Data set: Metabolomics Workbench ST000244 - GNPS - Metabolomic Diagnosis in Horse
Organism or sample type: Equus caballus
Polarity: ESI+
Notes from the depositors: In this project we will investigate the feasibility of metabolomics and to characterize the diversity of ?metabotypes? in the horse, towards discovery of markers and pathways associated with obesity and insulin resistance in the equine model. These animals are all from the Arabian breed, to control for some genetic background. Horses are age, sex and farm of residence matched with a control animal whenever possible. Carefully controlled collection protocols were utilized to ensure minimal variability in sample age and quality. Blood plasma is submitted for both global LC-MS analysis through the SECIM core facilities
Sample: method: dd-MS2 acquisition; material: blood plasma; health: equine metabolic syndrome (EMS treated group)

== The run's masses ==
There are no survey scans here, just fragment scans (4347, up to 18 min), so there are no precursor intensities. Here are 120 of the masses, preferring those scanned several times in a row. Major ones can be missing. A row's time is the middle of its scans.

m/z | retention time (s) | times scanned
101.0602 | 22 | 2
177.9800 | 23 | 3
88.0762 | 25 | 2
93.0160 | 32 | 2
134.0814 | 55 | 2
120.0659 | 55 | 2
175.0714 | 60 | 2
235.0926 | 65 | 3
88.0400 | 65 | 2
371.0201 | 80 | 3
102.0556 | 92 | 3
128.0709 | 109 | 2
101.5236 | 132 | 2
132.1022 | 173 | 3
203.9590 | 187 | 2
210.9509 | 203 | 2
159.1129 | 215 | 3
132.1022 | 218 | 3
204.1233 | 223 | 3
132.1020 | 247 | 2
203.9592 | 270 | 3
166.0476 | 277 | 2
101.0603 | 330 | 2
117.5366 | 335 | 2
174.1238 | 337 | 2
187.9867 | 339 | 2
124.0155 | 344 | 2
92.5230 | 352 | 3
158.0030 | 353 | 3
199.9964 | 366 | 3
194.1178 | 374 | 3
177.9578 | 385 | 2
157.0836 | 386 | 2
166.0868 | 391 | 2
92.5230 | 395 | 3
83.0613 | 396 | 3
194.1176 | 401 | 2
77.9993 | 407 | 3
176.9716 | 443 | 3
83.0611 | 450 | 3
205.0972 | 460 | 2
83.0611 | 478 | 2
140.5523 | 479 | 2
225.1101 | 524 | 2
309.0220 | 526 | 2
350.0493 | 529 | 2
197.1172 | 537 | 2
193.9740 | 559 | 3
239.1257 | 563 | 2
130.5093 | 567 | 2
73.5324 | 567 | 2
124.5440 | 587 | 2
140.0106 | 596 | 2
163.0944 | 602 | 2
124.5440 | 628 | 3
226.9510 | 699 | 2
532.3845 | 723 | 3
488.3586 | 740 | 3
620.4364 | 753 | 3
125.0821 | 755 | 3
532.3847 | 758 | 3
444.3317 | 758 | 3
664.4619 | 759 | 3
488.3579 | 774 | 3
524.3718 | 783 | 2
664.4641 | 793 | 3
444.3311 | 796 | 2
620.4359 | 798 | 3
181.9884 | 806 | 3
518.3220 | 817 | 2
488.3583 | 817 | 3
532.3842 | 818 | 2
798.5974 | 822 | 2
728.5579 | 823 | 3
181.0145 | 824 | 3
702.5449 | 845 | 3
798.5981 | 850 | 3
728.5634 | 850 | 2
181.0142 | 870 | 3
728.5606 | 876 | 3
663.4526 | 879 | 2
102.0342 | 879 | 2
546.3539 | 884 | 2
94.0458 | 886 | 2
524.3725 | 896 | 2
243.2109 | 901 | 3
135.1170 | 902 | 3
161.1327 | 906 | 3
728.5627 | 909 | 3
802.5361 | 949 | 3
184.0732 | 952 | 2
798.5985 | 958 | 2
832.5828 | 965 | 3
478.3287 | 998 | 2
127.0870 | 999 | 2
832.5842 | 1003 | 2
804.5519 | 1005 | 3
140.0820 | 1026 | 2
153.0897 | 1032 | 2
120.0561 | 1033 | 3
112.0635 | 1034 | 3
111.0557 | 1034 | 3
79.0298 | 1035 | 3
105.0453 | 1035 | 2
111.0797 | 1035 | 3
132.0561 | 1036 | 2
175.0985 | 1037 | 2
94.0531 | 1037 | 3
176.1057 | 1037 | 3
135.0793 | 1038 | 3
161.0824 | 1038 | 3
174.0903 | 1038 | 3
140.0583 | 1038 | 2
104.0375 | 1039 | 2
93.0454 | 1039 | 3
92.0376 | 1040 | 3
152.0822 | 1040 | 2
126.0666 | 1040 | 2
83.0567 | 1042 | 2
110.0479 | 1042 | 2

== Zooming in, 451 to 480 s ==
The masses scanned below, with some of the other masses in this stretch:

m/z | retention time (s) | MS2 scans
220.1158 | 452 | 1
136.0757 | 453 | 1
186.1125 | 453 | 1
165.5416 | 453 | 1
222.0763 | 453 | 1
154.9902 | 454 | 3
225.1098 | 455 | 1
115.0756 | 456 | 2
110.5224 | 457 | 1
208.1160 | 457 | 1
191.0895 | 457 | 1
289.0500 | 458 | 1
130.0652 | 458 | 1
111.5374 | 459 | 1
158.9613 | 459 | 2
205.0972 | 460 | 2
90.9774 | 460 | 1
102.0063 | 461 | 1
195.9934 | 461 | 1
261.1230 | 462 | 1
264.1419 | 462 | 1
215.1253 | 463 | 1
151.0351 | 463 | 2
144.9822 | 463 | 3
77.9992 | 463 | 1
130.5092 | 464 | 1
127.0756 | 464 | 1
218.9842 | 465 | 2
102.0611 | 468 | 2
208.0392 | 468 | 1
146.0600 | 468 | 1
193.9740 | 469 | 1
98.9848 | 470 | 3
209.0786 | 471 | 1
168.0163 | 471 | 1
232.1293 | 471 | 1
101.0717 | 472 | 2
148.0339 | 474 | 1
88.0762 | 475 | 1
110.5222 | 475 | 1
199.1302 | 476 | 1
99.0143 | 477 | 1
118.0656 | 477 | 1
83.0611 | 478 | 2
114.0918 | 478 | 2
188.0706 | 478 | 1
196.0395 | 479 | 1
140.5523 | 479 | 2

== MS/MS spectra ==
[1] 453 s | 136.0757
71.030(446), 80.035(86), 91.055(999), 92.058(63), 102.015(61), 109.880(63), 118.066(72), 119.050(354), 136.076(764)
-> The ion is C8H10NO+. Confidence 1.00.
Fragment ions: 136.076 C8H10NO+ (precursor); 119.050 C8H7O+ (loss of NH3); 118.066 C8H8N+ (loss of H2O); 91.055 C7H7+ (loss of CH3NO)

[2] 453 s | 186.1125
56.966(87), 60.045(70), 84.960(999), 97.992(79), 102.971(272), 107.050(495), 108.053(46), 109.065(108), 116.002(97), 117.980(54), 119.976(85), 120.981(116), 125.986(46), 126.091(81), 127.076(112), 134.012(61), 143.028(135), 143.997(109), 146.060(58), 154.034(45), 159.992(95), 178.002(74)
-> Ion formula probably C9H16NO3+. Much of the strong signal is not assigned to this ion.

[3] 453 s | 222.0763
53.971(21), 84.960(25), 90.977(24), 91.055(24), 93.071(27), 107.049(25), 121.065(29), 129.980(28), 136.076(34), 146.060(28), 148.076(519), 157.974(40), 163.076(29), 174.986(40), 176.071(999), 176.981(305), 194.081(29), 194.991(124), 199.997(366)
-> Ion C11H12NO4+, likely [M+H]+ of C11H11NO4; structure open. Confidence 0.99.
Fragment ions: 176.071 C10H10NO2+ (loss of CH2O2); 148.076 C9H10NO+ (loss of C2H2O3)

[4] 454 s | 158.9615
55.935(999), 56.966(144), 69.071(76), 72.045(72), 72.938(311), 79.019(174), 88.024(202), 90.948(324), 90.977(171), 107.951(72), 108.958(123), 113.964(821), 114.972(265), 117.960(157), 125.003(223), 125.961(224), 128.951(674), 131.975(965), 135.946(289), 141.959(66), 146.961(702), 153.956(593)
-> Likely salt cluster ion. Confidence 0.80.

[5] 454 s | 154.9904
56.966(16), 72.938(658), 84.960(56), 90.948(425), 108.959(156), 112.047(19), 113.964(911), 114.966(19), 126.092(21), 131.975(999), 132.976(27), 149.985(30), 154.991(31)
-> Likely inorganic or metal-containing ion. Confidence 0.80.

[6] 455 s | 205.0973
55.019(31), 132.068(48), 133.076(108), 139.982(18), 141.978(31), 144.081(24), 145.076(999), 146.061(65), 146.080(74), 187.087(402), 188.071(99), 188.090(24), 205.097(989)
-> Ion C11H13N2O2+, likely [M+H]+ of C11H12N2O2; structure open. Confidence 0.99.
Fragment ions: 205.097 C11H13N2O2+ (precursor); 188.071 C11H10NO2+ (loss of NH3); 187.087 C11H11N2O+ (loss of H2O); 146.061 C9H8NO+ (loss of C2H5NO); 145.076 C9H9N2+ (loss of C2H4O2); 133.076 C8H9N2+ (loss of C3H4O2)

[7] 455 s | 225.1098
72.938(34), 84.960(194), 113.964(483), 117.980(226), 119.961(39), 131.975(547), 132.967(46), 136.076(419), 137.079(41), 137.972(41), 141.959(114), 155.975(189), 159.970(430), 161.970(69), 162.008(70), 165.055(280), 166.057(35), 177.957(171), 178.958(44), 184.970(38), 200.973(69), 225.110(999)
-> Ion formula probably C10H18NaO4+. This spectrum alone may not be enough to confirm it. Much of the strong signal is not assigned to this ion.

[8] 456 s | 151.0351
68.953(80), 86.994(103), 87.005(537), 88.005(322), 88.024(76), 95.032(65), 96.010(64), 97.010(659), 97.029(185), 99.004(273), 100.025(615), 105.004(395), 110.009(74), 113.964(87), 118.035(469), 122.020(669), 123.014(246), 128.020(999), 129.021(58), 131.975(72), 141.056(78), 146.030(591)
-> Likely magnesium adduct ion: MgC5H7N2O2+. Confidence 0.72.

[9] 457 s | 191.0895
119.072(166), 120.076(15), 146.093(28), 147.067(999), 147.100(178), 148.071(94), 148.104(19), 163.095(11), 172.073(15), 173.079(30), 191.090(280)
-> Likely siloxane background ion. Confidence 0.95.

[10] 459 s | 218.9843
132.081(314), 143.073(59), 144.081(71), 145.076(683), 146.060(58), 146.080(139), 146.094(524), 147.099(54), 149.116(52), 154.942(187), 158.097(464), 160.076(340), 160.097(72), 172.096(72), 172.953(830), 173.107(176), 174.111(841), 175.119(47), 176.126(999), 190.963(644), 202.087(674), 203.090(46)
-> Likely inorganic or metal-containing ion. This scan alone may not settle the call. Confidence 0.78.

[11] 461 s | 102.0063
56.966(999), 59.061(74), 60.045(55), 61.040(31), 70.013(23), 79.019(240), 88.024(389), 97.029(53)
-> Low-mass fragments fit 79.019 C5H3O+. No formula scored well. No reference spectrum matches.

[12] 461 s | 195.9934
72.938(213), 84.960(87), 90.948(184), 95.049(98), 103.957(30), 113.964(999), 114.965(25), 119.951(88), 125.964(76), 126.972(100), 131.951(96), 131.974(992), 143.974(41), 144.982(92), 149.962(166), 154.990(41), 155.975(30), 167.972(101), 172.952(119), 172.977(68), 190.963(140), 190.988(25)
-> Likely inorganic or metal-containing ion. Confidence 0.80.

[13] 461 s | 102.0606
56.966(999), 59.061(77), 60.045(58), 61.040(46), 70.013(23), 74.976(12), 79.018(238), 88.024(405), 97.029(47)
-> No formula scored well. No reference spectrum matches.

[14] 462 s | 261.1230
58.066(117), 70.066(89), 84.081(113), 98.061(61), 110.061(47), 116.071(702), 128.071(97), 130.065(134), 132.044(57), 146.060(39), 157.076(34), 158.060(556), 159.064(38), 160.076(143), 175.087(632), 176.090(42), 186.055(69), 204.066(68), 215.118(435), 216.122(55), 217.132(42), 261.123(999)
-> Ion C14H17N2O3+, likely [M+H]+ of C14H16N2O3; structure open. Confidence 0.89. Likely class: Carboxylic acids and derivatives.
Chance of each structure for C14H16N2O3 [M+H]+: CC1(C)NC(C(=O)O)CC12C(O)=Nc1ccccc12 (in silico), p=0.13; CCC1NC(C(=O)O)CC12C(=O)Nc1ccccc12 (in silico), p=0.05; none of these, p=0.82
Fragment ions: 261.123 C14H17N2O3+ (precursor); 215.118 C13H15N2O+ (loss of CH2O2); 204.066 C11H10NO3+ (loss of C3H7N); 186.055 C11H8NO2+ (loss of C3H9NO); 175.087 C10H11N2O+ (loss of C4H6O2); 160.076 C10H10NO+ (loss of C4H7NO2); 158.060 C10H8NO+ (loss of C4H9NO2); 157.076 C10H9N2+ (loss of C4H8O3); 146.060 C9H8NO+ (loss of C5H9NO2); 132.044 C8H6NO+ (loss of C6H11NO2); 130.065 C9H8N+ (loss of C5H9NO3); 128.071 C6H10NO2+ (loss of C8H7NO); 116.071 C5H10NO2+ (loss of C9H7NO); 110.061 C6H8NO+ (loss of C8H9NO2); 98.061 C5H8NO+ (loss of C9H9NO2); 84.081 C5H10N+ (loss of C9H7NO3); 70.066 C4H8N+ (loss of C10H9NO3); 58.066 C3H8N+

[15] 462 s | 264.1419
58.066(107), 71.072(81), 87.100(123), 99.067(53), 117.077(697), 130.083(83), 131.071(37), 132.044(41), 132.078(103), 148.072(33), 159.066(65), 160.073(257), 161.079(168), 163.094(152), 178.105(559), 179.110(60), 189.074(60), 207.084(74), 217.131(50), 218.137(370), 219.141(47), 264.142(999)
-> Mass differences fit CH2O2 to 218.137. Low-mass fragments fit 58.066 C3H8N+. No formula scored well. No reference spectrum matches.

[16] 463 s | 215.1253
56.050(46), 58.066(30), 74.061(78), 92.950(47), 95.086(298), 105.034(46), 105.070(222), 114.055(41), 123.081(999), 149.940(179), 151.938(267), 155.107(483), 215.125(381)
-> Tentative formulas, best first: C9H20NaO4+ 0.82. If right, neutral C9H20O4, [M+Na]+. If C9H20NaO4+: assigned ions: 155.107 C9H15O2+, 123.081 C8H11O+, 105.070 C8H9+, 95.086 C7H11+. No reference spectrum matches.

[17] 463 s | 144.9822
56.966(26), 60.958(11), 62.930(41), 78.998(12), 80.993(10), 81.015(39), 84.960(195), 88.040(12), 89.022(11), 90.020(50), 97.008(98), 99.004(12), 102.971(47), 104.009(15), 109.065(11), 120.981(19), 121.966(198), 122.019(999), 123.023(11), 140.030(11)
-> Likely inorganic or metal-containing ion. Confidence 0.80.

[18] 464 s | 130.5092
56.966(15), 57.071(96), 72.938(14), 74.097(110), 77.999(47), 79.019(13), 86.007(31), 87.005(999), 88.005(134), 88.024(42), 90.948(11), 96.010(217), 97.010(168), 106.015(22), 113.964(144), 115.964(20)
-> No formula scored well. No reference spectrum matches.

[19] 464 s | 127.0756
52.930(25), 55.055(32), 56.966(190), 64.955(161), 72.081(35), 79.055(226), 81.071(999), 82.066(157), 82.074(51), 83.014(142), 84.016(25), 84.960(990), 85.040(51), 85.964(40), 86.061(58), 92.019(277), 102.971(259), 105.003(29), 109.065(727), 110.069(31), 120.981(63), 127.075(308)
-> Ion C7H11O2+, likely [M+H]+ of C7H10O2; structure open. Confidence 0.83.
Chance of each structure for C7H10O2 [M+H]+: CC1CC(C)C(=O)C1=O, p=0.34; 1-Cyclohexene-1-carboxylic acid, O=C(O)C1=CCCCC1, p=0.04; CCC1=C(O)C(=O)CC1, p=0.04; 3-Methyl-1,2-cyclohexanedione, CC1CCCC(=O)C1=O, p=0.03; none of these, p=0.55
Fragment ions: 127.075 C7H11O2+ (precursor); 109.065 C7H9O+ (loss of H2O); 83.014 C4H3O2+ (loss of C3H8); 81.071 C6H9+ (loss of CH2O2); 79.055 C6H7+ (loss of CH4O2)

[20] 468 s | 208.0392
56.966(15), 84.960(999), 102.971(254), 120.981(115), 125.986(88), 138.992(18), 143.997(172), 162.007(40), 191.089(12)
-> Likely calcium adduct ion: CaC7H10N3O2+. Confidence 0.80.

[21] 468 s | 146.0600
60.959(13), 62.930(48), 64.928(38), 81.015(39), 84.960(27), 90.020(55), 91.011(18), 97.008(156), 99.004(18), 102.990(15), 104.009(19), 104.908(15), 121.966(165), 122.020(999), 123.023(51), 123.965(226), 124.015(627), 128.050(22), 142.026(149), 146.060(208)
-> Ion formula probably C9H8NO+. Possibly formed in the source. Much of the strong signal is not assigned to this ion.

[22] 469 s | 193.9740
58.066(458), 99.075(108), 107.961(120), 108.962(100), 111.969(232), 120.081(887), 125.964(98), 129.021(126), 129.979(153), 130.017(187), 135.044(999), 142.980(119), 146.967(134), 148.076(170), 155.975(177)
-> No formula scored well. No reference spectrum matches.

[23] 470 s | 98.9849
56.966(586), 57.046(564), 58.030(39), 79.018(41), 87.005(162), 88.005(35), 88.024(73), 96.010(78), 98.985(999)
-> Ion formula probably C2H4KO2+. This spectrum alone may not be enough to confirm it.

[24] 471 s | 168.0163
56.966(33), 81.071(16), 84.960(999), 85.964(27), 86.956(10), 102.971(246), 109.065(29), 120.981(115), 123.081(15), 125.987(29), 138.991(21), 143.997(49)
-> Likely inorganic or metal-containing ion. Confidence 0.80.

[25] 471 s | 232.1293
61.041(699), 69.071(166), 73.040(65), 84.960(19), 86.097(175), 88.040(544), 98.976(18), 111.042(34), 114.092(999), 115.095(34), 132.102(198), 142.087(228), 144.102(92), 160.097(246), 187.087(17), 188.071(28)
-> Ion formula probably C9H18N3O4+. Confidence 0.59.
Fragment ions: 160.097 C7H14NO3+ (loss of C2H4N2O); 144.102 C7H14NO2+ (loss of C2H4N2O2); 142.087 C7H12NO2+ (loss of C2H6N2O2); 132.102 C6H14NO2+ (loss of C3H4N2O2); 114.092 C6H12NO+ (loss of C3H6N2O3); 88.040 C3H6NO2+ (loss of C6H12N2O2); 86.097 C5H12N+ (loss of C4H6N2O4); 73.040 C2H5N2O+ (loss of C7H13NO3); 69.071 C5H9+ (loss of C4H9N3O4)

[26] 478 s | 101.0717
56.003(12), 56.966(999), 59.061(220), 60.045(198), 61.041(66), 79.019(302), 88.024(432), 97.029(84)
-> Ion formula probably C4H9N2O+. Another ion of the same compound would help confirm this. Much of the strong signal is not assigned to this ion.

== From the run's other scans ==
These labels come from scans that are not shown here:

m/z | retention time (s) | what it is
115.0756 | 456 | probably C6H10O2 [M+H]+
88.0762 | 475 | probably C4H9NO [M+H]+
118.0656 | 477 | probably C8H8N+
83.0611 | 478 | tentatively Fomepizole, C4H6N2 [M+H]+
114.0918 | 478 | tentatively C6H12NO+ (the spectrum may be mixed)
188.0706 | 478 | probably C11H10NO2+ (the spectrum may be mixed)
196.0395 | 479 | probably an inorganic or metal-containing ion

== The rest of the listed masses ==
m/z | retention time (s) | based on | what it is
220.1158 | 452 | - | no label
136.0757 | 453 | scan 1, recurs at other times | C8H10NO+ (perhaps background, or a peak's tail)
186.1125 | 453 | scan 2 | tentatively C9H16NO3+ (the spectrum may be mixed)
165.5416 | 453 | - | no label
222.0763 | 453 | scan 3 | probably C11H11NO4 [M+H]+
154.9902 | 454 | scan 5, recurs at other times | probably an inorganic or metal-containing ion (perhaps background, or a peak's tail)
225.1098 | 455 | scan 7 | tentatively C10H18NaO4+ (the spectrum may be mixed)
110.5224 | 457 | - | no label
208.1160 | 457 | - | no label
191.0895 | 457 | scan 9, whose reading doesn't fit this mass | no label
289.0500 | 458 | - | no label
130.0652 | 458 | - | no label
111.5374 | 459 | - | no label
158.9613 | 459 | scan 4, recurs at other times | probably a salt cluster ion (perhaps background, or a peak's tail)
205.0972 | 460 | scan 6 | probably C11H12N2O2 [M+H]+
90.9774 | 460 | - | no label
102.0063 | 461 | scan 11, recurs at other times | no label (perhaps background, or a peak's tail)
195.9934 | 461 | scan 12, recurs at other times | probably an inorganic or metal-containing ion (perhaps background, or a peak's tail)
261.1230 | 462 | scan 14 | probably C14H16N2O3 [M+H]+
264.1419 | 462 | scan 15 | no label
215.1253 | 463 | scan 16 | no label
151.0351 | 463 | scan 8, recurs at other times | probably a magnesium adduct ion (perhaps background, or a peak's tail)
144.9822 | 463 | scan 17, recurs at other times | probably an inorganic or metal-containing ion (perhaps background, or a peak's tail)
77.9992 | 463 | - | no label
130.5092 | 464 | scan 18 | no label
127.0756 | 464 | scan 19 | probably C7H10O2 [M+H]+
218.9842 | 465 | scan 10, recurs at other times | probably an inorganic or metal-containing ion (perhaps background, or a peak's tail)
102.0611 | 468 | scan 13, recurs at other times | no label (perhaps background, or a peak's tail)
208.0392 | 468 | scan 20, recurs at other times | probably a calcium adduct ion (perhaps background, or a peak's tail)
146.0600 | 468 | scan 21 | tentatively C9H8NO+ (the spectrum may be mixed)
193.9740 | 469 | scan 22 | no label
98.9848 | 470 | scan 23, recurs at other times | tentatively C2H4KO2+ (perhaps background, or a peak's tail)
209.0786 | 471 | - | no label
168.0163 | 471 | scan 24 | probably an inorganic or metal-containing ion
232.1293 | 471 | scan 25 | tentatively C9H18N3O4+
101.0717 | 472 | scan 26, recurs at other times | tentatively C4H9N2O+ (the spectrum may be mixed) (perhaps background, or a peak's tail)
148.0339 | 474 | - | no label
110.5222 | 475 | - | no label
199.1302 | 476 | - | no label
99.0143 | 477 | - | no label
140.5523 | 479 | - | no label